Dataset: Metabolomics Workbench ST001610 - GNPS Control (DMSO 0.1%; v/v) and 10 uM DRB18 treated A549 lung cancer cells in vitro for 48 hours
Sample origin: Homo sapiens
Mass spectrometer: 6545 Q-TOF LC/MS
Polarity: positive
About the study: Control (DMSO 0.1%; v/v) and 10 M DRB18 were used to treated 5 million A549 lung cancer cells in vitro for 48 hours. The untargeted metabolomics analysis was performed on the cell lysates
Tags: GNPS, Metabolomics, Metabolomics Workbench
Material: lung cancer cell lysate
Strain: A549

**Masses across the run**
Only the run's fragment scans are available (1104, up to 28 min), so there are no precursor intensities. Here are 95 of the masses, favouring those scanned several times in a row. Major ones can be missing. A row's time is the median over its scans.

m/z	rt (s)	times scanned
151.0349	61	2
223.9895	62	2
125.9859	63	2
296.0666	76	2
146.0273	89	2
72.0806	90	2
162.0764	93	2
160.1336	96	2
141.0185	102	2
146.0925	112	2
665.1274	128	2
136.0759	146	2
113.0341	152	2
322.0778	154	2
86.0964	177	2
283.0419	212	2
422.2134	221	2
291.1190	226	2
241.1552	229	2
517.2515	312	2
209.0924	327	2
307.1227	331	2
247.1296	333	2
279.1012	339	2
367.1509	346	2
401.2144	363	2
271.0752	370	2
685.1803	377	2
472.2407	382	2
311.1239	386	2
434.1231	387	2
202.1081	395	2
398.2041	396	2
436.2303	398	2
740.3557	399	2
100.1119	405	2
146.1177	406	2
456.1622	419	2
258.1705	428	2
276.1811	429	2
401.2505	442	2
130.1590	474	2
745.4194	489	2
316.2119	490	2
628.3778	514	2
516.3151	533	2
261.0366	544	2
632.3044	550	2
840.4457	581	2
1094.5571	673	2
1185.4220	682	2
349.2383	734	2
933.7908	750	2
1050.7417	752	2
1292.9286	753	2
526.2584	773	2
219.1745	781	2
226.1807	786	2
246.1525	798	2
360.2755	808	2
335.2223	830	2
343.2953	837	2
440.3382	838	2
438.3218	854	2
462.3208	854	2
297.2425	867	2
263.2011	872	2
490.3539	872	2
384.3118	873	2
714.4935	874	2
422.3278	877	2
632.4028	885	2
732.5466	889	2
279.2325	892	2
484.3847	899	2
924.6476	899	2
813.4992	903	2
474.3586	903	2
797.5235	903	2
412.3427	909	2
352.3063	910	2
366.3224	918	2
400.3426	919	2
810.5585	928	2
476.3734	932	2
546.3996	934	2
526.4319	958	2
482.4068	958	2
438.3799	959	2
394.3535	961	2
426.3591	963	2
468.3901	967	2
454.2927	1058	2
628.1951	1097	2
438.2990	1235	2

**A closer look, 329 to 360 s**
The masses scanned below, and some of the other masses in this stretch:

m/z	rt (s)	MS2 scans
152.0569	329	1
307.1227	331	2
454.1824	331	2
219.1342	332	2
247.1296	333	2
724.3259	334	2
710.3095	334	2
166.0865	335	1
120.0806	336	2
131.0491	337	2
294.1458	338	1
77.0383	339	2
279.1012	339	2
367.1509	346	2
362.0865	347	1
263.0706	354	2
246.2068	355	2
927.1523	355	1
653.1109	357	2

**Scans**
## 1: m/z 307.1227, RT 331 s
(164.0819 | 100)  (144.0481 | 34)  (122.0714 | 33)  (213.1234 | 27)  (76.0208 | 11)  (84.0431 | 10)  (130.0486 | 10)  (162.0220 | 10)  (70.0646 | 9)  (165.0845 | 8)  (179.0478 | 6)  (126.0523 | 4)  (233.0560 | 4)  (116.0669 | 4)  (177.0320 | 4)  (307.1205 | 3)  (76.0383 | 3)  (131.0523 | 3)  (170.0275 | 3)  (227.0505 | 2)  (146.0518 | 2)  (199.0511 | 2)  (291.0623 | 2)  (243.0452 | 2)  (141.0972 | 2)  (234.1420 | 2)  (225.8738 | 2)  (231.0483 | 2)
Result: Best ion formula, uncertain: C14H19N4O2S+. Estimated probability 0.77.
Peak formulas, by exact mass:
307.1205: C14H19N4O2S+ precursor
164.0819: C8H10N3O+
144.0481: C6H10NOS+
122.0714: C6H8N3+
76.0208: C2H6NS+
70.0646: C4H8N+
Chance of each structure for C14H19N4O2S [M]+:
0.16 CC(=O)Nc1nc(C)ncc1C[n+]1csc(CCO)c1C (in silico)
0.08 CC(=O)OCCc1sc[n+](Cc2cnc(C)nc2N)c1C
0.03 CC(=O)Nc1ccc(C[n+]2csc(CCO)c2C)c(N)n1
0.73 other

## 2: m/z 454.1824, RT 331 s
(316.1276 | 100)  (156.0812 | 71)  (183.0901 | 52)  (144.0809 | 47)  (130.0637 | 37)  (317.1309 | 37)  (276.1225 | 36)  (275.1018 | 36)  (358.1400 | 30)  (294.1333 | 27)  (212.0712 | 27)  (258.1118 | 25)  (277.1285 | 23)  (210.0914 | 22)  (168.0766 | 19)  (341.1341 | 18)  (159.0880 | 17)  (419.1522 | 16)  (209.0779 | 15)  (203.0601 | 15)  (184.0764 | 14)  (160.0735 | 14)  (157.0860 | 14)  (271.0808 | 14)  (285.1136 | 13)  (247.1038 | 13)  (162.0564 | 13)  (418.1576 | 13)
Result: C20H28N3O9+; most likely C20H27N3O9 as [M+H]+. No structure assigned. Estimated probability 0.93.
Peak formulas, by exact mass:
358.1400: C18H20N3O5+
341.1341: C15H21N2O7+
316.1276: C16H18N3O4+
294.1333: C15H20NO5+
277.1285: C12H21O7+
276.1225: C15H18NO4+
275.1018: C14H15N2O4+
271.0808: C12H15O7+
258.1118: C15H16NO3+
212.0712: C13H10NO2+
210.0914: C14H12NO+
168.0766: C7H10N3O2+
156.0812: C11H10N+
144.0809: C10H10N+

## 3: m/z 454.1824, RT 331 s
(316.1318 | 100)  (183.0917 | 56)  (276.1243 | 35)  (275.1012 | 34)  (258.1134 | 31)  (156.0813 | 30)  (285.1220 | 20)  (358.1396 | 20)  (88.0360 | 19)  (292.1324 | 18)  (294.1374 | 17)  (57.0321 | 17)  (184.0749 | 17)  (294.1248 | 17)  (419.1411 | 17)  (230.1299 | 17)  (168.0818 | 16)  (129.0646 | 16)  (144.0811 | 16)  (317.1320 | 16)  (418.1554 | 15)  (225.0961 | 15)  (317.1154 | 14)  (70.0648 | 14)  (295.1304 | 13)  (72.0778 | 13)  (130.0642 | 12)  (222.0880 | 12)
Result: C20H28N3O9+; most likely C20H27N3O9 as [M+H]+. No structure assigned. Estimated probability 0.93.
Peak formulas, by exact mass:
358.1396: C18H20N3O5+
317.1154: C19H15N3O2+•
295.1304: C17H17N3O2+•
294.1374: C18H18N2O2+•
292.1324: C19H18NO2+
285.1220: C16H17N2O3+
276.1243: C18H16N2O+•
275.1012: C14H15N2O4+
258.1134: C15H16NO3+
230.1299: C15H18O2+•
225.0961: C8H17O7+
184.0749: C12H10NO+
183.0917: C12H11N2+
156.0813: C11H10N+
144.0811: C10H10N+
130.0642: C9H8N+
70.0648: C4H8N+

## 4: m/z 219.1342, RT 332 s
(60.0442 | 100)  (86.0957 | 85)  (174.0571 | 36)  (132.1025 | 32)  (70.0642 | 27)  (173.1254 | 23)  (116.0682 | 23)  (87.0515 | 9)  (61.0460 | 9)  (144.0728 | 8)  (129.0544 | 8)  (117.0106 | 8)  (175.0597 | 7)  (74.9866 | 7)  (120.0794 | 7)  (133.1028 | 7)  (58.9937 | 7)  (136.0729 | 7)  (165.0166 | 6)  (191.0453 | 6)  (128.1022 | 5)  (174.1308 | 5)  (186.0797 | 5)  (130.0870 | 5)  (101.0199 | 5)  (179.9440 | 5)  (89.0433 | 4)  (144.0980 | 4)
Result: Tentatively Serylleucine, CC(C)CC(NC(=O)C(N)CO)C(=O)O or a related isomer (C9H18N2O4, [M+H]+). Estimated probability 0.53. Class: Carboxylic acids and derivatives.
Peak formulas, by exact mass:
132.1025: C6H14NO2+ (C3H5NO2 lost)
130.0870: C6H12NO2+ (C3H7NO2 lost)
129.0544: C6H9O3+ (C3H10N2O lost)
86.0957: C5H12N+
70.0642: C4H8N+
60.0442: C2H6NO+

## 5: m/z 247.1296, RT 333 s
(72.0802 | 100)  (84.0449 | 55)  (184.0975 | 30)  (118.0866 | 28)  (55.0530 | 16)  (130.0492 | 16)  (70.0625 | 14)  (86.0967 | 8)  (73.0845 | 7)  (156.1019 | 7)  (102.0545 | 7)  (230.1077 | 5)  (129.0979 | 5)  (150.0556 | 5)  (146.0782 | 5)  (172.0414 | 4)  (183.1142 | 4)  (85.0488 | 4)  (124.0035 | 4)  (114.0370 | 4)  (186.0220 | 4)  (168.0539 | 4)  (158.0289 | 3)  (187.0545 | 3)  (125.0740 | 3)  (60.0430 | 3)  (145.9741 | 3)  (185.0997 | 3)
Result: Tentatively gamma-glutamylvaline, CC(C)C(NC(=O)CCC(N)C(=O)O)C(=O)O (C10H18N2O5, [M+H]+). Estimated probability 0.68. Class: Carboxylic acids and derivatives.
Peak formulas, by exact mass:
184.0975: C9H14NO3+ (CH5NO2 lost)
156.1019: C8H14NO2+ (C2H5NO3 lost)
150.0556: C8H8NO2+
130.0492: C5H8NO3+
118.0866: C5H12NO2+
102.0545: C4H8NO2+
86.0967: C5H12N+
84.0449: C4H6NO+
72.0802: C4H10N+
Chance of each structure for C10H18N2O5 [M+H]+:
0.68 gamma-glutamylvaline, CC(C)C(NC(=O)CCC(N)C(=O)O)C(=O)O
0.04 2-amino-5-[[(1S)-1-carboxybutyl]amino]-5-oxopentanoic acid, CCCC(NC(=O)CCC(N)C(=O)O)C(=O)O
0.28 other

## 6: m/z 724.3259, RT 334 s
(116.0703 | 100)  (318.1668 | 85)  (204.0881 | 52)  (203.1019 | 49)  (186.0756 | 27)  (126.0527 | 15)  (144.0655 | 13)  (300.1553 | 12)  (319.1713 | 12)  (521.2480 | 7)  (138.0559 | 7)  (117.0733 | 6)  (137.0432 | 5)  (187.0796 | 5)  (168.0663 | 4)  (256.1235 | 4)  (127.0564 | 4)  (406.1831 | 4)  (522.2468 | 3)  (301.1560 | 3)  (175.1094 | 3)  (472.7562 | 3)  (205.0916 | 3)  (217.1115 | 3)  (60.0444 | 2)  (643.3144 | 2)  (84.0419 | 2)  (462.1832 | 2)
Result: Level 4: C37H44F3N7O3S | [M+H]+.
Peak formulas, by exact mass:
203.1019: C9H16FN2S+
144.0655: C6H10NO3+
138.0559: C4H9FNO3+
137.0432: C5H10FOS+
116.0703: C5H10NO2+

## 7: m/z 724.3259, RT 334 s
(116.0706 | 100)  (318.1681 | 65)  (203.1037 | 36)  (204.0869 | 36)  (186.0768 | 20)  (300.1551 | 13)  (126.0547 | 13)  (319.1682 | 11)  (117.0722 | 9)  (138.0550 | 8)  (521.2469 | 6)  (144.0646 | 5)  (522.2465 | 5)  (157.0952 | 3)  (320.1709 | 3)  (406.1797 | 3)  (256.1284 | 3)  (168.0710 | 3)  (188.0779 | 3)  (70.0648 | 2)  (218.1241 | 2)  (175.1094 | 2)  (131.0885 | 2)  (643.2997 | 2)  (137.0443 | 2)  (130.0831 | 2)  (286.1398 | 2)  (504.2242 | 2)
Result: Low-mass fragments fit 144.0646 C6H10NO3+, 138.0550 C7H8NO2+, 116.0706 C5H10NO2+.

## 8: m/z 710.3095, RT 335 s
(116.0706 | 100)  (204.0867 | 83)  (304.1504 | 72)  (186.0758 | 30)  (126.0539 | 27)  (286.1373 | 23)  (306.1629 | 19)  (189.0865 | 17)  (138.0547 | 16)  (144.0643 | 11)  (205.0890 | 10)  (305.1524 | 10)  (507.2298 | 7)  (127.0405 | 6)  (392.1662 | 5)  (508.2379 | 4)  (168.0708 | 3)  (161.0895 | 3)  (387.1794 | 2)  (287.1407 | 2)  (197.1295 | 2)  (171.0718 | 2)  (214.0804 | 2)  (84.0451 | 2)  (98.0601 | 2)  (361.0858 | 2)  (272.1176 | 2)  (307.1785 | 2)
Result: C28H48N5O16+; most likely C28H47N5O16 as [M+H]+. No structure assigned. Estimated probability 0.82.
Peak formulas, by exact mass:
507.2298: C20H35N4O11+
392.1662: C15H26N3O9+
304.1504: C12H22N3O6+
189.0865: C7H13N2O4+
186.0758: C8H12NO4+
138.0547: C7H8NO2+
126.0539: C6H8NO2+
116.0706: C5H10NO2+

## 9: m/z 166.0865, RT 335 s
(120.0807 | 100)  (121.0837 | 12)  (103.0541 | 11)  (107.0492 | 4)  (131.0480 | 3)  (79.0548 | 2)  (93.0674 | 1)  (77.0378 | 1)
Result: [M+H]+, C9H11NO2, NC(Cc1ccccc1)C(=O)O, Phenylalanine [level 2]. Belongs to Carboxylic acids and derivatives.
Peak formulas, by exact mass:
131.0480: C9H7O+ (H2O + NH3 lost)
120.0807: C8H10N+ (CH2O2 lost)
107.0492: C7H7O+ (C2H5NO lost)
103.0541: C8H7+ (CH5NO2 lost)
79.0548: C6H7+ (C3H5NO2 lost)

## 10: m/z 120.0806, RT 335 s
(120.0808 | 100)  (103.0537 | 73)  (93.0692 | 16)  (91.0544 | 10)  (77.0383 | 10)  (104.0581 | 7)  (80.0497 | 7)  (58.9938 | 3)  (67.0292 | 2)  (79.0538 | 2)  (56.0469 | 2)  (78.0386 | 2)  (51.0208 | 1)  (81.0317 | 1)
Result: Composition C8H10N+; not identified further. Possibly formed in the source. Estimated probability 1.00.
Peak formulas, by exact mass:
120.0808: C8H10N+ precursor
103.0537: C8H7+ (NH3 lost)
93.0692: C7H9+ (HCN lost)
91.0544: C7H7+ (CH3N lost)
80.0497: C5H6N+ (C3H4 lost)
77.0383: C6H5+ (C2H5N lost)

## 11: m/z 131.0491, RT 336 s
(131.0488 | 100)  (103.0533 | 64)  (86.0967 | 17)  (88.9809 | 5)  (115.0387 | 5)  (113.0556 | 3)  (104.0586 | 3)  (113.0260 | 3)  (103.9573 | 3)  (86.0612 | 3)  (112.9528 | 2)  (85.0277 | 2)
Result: Neutral losses: CO to 103.0533. Low-mass fragments fit 103.0533 C8H7+.

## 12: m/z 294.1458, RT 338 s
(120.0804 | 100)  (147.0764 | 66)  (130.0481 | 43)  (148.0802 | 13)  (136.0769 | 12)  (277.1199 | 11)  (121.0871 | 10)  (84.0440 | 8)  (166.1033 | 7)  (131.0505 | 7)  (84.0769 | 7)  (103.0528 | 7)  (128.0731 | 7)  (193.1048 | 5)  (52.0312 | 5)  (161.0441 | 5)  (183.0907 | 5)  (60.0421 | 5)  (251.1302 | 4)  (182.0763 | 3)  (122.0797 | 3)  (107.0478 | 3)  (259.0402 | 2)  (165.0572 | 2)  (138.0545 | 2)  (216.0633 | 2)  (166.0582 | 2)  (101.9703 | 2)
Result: Best ion formula, uncertain: C14H20N3O4+. This spectrum alone may not be enough to confirm it. Estimated probability 0.68.
Peak formulas, by exact mass:
183.0907: C12H11N2+
147.0764: C5H11N2O3+
120.0804: C8H10N+
84.0440: C4H6NO+

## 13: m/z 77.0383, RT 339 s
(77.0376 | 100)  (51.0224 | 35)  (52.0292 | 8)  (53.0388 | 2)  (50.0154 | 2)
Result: Composition C6H5+; not identified further. Estimated probability 0.91.
Peak formulas, by exact mass:
77.0376: C6H5+ precursor
51.0224: C4H3+ (C2H2 lost)

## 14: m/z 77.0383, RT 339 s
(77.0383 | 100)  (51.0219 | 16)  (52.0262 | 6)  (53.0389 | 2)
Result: Composition C6H5+; not identified further. Possibly formed in the source. Estimated probability 0.97.
Peak formulas, by exact mass:
77.0383: C6H5+ precursor
51.0219: C4H3+ (C2H2 lost)

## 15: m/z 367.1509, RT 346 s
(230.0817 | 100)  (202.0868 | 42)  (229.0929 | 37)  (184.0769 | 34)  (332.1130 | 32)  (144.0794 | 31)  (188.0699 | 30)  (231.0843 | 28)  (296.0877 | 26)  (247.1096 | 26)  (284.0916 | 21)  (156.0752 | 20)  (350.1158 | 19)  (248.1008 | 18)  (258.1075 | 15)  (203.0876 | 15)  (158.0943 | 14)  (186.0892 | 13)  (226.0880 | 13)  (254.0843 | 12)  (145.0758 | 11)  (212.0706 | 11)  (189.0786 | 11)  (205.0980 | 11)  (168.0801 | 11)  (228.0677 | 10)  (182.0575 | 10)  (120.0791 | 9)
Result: Neutral losses: H2O + NH3 to 332.1130, C6H10O5 to 205.0980. Low-mass fragments fit 145.0758 C9H9N2+.

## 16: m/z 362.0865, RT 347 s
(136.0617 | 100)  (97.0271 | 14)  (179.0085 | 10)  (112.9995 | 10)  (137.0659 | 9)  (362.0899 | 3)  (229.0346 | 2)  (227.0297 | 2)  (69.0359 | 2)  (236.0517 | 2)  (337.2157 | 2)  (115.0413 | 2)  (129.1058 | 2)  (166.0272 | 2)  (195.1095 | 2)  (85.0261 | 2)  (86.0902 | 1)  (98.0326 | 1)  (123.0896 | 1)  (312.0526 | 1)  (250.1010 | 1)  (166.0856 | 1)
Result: C11H17N5O7P+; most likely C11H16N5O7P as [M+H]+. No structure assigned. Estimated probability 0.96.
Peak formulas, by exact mass:
136.0617: C5H6N5+
112.9995: CH6O4P+
97.0271: C3H3N3O+•
Chance of each structure for C11H16N5O7P [M+H]+:
0.16 COP(=O)(O)OCC1OC(n2cnc3c(N)ncnc32)C(O)C1O
0.84 other

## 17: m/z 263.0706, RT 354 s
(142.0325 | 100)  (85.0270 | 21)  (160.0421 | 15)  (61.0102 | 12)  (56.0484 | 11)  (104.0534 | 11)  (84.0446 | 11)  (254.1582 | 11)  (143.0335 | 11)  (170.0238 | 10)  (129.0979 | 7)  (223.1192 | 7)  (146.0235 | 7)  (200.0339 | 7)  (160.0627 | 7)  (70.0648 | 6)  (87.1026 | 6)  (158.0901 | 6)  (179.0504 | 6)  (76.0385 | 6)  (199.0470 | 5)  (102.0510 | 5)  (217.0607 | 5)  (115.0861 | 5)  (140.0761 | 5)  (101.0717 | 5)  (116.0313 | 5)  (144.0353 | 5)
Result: C9H15N2O5S+; most likely C9H14N2O5S as [M+H]+. No structure assigned. Estimated probability 0.71. Class: Carboxylic acids and derivatives. This scan alone may not settle the call.
Peak formulas, by exact mass:
160.0421: C6H10NO2S+
142.0325: C6H8NOS+
115.0861: C5H11N2O+
104.0534: C4H10NS+
101.0717: C4H9N2O+
84.0446: C4H6NO+
76.0385: C2H6NO2+
70.0648: C4H8N+
61.0102: C2H5S+
56.0484: C3H6N+

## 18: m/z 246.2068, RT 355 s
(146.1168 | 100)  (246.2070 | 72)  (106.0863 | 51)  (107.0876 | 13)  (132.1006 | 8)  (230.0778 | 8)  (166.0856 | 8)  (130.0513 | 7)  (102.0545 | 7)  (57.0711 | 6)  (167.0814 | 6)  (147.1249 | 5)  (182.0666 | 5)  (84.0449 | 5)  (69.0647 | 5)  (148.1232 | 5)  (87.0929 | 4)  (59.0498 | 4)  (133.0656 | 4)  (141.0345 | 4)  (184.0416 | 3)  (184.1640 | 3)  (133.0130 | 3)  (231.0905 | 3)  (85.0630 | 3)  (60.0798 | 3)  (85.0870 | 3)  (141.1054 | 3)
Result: C13H28NO3+; most likely C13H27NO3 as [M+H]+. No structure assigned. Estimated probability 0.82.
Peak formulas, by exact mass:
246.2070: C13H28NO3+ precursor
146.1168: C7H16NO2+
106.0863: C4H12NO2+
102.0545: C4H8NO2+
84.0449: C4H6NO+
59.0498: C3H7O+
Chance of each structure for C13H27NO3 [M+H]+:
0.20 CC(C)(O)CON1C(C)(C)CC(O)CC1(C)C
0.80 other

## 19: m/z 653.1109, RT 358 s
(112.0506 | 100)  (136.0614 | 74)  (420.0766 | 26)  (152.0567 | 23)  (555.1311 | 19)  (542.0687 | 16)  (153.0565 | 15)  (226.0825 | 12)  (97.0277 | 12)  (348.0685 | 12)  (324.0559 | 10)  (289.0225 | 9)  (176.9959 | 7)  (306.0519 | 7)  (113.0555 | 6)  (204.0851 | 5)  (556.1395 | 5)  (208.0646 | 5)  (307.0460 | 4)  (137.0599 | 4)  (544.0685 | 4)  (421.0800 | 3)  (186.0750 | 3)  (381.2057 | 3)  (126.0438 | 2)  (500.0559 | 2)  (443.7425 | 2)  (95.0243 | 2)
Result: C19H27N8O14P2+; most likely C19H26N8O14P2 as [M+H]+. No structure assigned. Estimated probability 0.95. Class: Pyrimidine nucleotides.
Peak formulas, by exact mass:
152.0567: C5H6N5O+
136.0614: C5H6N5+
112.0506: C4H6N3O+
97.0277: C5H5O2+
Chance of each structure for C19H26N8O14P2 [M+H]+:
0.11 Nc1ccn(C2OC(COP(=O)(O)OC3C(CO)OC(n4cnc5c(N)ncnc54)C3OP(=O)(O)O)C(O)C2O)c(=O)n1
0.10 Nc1ccn(C2OC(COP(=O)(O)OC3C(COP(=O)(O)O)OC(n4cnc5c(N)ncnc54)C3O)C(O)C2O)c(=O)n1
0.07 Nc1ccn(C2OC(COP(=O)(O)OC3C(CO)OC(n4cnc5c(N)ncnc54)C3O)C(OP(=O)(O)O)C2O)c(=O)n1
0.03 Nc1ccn(C2OC(COP(=O)(O)OC3C(O)C(COP(=O)(O)O)OC3n3cnc4c(N)ncnc43)C(O)C2O)c(=O)n1
0.69 other

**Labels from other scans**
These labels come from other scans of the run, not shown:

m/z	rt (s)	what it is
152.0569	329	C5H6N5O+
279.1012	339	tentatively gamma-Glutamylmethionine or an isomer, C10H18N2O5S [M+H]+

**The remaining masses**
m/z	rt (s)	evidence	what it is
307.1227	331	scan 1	tentatively C14H19N4O2S+
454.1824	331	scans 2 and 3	probably C20H27N3O9 [M+H]+
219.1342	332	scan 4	tentatively Serylleucine or an isomer, C9H18N2O4 [M+H]+
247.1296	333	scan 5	tentatively gamma-glutamylvaline, C10H18N2O5 [M+H]+
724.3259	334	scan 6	probably C37H44F3N7O3S [M+H]+
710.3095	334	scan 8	probably C28H47N5O16 [M+H]+
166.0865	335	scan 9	putatively Phenylalanine, C9H11NO2 [M+H]+
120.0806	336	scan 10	C8H10N+
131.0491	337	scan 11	no label
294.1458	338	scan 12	tentatively C14H20N3O4+
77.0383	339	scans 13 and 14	C6H5+
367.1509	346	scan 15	no label
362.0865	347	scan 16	probably C11H16N5O7P [M+H]+
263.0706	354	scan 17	probably C9H14N2O5S [M+H]+
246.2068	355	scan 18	probably C13H27NO3 [M+H]+
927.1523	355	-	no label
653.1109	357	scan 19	probably C19H26N8O14P2 [M+H]+